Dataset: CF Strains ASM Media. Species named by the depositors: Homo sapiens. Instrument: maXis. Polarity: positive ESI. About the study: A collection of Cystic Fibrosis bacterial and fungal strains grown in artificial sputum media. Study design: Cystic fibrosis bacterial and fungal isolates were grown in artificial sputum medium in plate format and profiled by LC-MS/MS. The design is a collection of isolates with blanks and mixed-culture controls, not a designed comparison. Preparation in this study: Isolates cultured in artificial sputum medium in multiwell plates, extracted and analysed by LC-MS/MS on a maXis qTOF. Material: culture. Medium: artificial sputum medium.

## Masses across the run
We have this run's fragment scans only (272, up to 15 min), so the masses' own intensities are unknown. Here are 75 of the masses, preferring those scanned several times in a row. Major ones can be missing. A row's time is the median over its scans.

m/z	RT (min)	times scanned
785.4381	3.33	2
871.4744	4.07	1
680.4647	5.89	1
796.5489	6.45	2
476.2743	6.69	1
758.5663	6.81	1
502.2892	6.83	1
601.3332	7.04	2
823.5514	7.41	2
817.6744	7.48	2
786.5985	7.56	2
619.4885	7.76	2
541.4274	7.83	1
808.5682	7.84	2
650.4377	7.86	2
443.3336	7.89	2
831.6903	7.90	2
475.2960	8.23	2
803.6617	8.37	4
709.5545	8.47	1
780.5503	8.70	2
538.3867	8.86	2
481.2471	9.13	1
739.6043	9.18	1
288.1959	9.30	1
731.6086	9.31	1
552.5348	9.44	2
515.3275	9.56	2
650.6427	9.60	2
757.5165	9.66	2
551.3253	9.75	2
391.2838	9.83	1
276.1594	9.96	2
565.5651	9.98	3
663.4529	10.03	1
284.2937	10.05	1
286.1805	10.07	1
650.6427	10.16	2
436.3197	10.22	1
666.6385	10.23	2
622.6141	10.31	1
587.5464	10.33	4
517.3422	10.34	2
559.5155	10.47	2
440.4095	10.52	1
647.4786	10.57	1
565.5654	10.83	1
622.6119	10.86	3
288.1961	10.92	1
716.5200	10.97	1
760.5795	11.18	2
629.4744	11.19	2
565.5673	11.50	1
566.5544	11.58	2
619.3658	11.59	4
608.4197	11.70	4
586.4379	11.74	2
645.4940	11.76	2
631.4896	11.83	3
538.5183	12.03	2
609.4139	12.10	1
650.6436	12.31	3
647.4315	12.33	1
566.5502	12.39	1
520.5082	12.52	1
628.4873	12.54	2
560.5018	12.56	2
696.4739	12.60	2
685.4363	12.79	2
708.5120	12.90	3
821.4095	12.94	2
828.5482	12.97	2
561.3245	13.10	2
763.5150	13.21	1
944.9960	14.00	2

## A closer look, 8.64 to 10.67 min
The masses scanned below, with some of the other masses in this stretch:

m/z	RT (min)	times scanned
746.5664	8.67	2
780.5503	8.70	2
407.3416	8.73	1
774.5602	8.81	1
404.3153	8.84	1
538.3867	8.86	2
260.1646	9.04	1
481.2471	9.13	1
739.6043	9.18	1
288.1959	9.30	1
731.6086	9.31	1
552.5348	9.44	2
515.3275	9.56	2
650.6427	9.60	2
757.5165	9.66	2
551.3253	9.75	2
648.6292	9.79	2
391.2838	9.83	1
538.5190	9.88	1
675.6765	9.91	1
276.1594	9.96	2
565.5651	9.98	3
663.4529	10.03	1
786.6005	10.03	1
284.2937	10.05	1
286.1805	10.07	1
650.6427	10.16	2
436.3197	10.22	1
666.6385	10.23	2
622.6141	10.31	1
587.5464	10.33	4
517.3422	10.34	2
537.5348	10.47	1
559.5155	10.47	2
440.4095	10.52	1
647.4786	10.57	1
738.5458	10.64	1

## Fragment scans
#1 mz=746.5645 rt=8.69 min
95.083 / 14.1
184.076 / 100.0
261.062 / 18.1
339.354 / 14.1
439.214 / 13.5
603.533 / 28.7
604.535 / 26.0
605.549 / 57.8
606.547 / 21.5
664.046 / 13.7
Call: Tentative composition C41H81NO8P+.
Peaks: 184.076 = C12H10NO+; 603.533 = C39H71O4+; 605.549 = C39H73O4+; 606.547 = C38H72NO4+

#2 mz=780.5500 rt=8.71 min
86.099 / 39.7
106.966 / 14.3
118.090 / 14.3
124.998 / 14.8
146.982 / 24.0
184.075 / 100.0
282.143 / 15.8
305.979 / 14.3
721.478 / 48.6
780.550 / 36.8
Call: Likely formula C44H78NO8P ([M+H]+, ion C44H79NO8P+).
Peaks: 184.075 = C12H10NO+; 721.478 = C41H70O8P+; 780.550 = C44H79NO8P+ (precursor)

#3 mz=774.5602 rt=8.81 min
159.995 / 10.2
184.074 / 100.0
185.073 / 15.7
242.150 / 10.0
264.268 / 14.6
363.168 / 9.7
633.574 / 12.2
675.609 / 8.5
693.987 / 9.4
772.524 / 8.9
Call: Tentative composition C42H81NO9P+. A better scan would help confirm this.
Peaks: 184.074 = C5H15NO4P+; 242.150 = C9H25NO4P+; 264.268 = C18H34N+

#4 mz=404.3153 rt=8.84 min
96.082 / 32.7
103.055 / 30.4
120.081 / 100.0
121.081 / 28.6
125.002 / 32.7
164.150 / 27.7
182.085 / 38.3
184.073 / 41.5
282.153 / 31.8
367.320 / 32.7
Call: Low-mass fragments fit 120.081 C8H10N+, 103.055 C8H7+. Commonly read as 120.081 (phenylalanine immonium), though other structures fit.

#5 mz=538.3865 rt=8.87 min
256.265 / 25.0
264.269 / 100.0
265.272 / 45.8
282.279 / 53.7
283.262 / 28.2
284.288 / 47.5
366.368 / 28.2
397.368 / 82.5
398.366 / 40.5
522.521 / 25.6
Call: [M+H]+ of LPE 22:0, C27H56NO7P (rule-based lipid annotation).
Peaks: 256.265 = C16H34NO+; 264.269 = C18H34N+; 282.279 = C18H36NO+; 283.262 = C18H35O2+; 397.368 = C25H49O3+; 398.366 = C24H48NO3+

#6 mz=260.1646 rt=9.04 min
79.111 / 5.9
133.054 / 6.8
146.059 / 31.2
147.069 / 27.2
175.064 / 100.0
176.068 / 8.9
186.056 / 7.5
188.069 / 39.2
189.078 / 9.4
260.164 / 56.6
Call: Likely formula C16H21NO2 ([M+H]+, ion C16H22NO2+).
Possible structures for C16H21NO2 [M+H]+ (probability): 2-heptyl-3-hydroxy-4(1H)-Quinolone, CCCCCCCc1nc2ccccc2c(O)c1O, p=0.40; something else, p=0.60
Peaks: 146.059 = C9H8NO+; 188.069 = C11H10NO2+; 260.164 = C16H22NO2+ (precursor)

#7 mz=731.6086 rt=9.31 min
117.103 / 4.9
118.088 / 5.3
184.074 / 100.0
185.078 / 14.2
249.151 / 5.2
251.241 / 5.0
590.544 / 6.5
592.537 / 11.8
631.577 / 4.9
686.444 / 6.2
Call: Level 3: SM 36:1;O2 | C41H83N2O6P | [M+H]+. Only the total of carbons and double bonds is known.
Peaks: 117.103 = C5H13N2O+; 184.074 = C5H15NO4P+

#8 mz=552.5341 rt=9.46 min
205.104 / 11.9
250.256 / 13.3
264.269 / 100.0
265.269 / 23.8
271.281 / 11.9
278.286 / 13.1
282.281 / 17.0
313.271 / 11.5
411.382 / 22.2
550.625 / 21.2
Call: Lipid: Cer 18:1;O2/17:0 (C35H69NO3, [M+H]+).
Peaks: 264.269 = C18H34N+; 278.286 = C19H36N+; 282.281 = C18H36NO+; 313.271 = C19H37O3+; 411.382 = C26H51O3+

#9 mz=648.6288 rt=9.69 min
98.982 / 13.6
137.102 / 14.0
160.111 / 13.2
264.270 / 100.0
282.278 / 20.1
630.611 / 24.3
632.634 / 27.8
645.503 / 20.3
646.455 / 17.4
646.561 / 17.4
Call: Cer 18:1;O2/24:1, C42H81NO3, [M+H]+; ceramide by its class-specific fragments.
Peaks: 264.270 = C18H34N+; 282.278 = C18H36NO+

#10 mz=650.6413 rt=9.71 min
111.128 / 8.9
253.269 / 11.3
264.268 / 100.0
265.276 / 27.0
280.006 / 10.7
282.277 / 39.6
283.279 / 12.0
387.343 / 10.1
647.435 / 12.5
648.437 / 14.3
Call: Lipid: Cer 18:1;O2/24:0 (C42H83NO3, [M+H]+).
Peaks: 264.268 = C18H34N+; 282.277 = C18H36NO+

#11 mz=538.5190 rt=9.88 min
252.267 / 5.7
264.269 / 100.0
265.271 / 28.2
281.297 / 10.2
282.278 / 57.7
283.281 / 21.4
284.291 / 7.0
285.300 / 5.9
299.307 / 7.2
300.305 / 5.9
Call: Fragments are those of a ceramide. Mass fits Cer 18:1;O2/16:0, C34H67NO3, as [M+H]+. Double-bond positions are not determined.
Peaks: 252.267 = C17H34N+; 264.269 = C18H34N+; 282.278 = C18H36NO+

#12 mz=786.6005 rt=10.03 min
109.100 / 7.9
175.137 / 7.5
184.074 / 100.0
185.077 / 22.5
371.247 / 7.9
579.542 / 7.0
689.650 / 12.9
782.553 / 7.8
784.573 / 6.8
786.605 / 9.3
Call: phosphatidylcholine; PC 36:2; C44H84NO8P; [M+H]+. Only the total of carbons and double bonds is known.
Peaks: 109.100 = C8H13+; 786.605 = C44H85NO8P+ (precursor)

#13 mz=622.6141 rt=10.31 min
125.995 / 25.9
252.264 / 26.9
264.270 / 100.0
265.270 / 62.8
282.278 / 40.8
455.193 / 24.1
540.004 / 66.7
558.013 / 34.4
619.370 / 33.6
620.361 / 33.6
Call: Lipid: Cer 18:1;O2/22:0 (C40H79NO3, [M+H]+). Double-bond positions are not determined.
Peaks: 264.270 = C18H34N+; 282.278 = C18H36NO+

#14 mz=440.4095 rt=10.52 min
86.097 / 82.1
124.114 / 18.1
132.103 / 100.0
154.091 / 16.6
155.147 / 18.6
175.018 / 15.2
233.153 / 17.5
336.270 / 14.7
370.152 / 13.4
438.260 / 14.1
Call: Likely formula C27H53NO3 ([M+H]+, ion C27H54NO3+).
Possible structures for C27H53NO3 [M+H]+ (probability): 2-(henicosanoylamino)-4-methylpentanoic acid, CCCCCCCCCCCCCCCCCCCCC(=O)NC(CC(C)C)C(=O)O (in silico), p=0.11; something else, p=0.89
Peaks: 86.097 = C5H12N+; 132.103 = C6H14NO2+

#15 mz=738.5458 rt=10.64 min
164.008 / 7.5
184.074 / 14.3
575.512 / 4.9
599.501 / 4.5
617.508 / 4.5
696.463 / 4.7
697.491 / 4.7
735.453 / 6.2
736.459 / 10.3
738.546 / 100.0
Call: Lipid: PC O-34:5 (C42H76NO7P, [M+H]+).
Peaks: 184.074 = C5H15NO4P+; 599.501 = C39H67O4+; 617.508 = C39H70O3P+; 738.546 = C42H77NO7P+ (precursor)

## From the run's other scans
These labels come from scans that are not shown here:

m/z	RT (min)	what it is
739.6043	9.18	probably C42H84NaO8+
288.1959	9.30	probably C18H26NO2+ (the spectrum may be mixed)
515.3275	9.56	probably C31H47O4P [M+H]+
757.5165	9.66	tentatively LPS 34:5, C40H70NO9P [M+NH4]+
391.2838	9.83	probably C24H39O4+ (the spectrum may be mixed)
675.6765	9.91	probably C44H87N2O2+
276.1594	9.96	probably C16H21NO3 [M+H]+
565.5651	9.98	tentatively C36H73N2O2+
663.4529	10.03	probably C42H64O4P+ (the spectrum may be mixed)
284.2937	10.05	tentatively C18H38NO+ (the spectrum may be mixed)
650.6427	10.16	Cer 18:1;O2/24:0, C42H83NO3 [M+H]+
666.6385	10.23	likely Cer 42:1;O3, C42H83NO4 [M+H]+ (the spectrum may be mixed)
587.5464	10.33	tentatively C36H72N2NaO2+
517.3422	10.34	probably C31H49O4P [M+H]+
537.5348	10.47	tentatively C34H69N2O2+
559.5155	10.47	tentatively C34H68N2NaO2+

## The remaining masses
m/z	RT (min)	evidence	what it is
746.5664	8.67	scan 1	tentatively C41H81NO8P+
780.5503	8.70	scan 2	probably C44H78NO8P [M+H]+
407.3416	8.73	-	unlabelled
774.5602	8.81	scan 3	tentatively C42H81NO9P+
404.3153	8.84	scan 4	unlabelled
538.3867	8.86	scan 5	LPE 22:0, C27H56NO7P [M+H]+
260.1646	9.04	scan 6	probably C16H21NO2 [M+H]+
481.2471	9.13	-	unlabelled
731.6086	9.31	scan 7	SM 36:1;O2, C41H83N2O6P [M+H]+
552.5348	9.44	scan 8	Cer 18:1;O2/17:0, C35H69NO3 [M+H]+
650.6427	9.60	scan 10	Cer 18:1;O2/24:0, C42H83NO3 [M+H]+
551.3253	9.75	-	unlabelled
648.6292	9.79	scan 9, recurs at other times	Cer 18:1;O2/24:1, C42H81NO3 [M+H]+ (perhaps background, or a peak's tail)
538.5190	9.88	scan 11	Cer 18:1;O2/16:0, C34H67NO3 [M+H]+
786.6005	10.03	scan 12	PC 36:2, C44H84NO8P [M+H]+
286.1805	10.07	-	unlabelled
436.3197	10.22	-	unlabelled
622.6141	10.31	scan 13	Cer 18:1;O2/22:0, C40H79NO3 [M+H]+
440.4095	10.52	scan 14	probably C27H53NO3 [M+H]+
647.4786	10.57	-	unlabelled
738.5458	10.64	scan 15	PC O-34:5, C42H76NO7P [M+H]+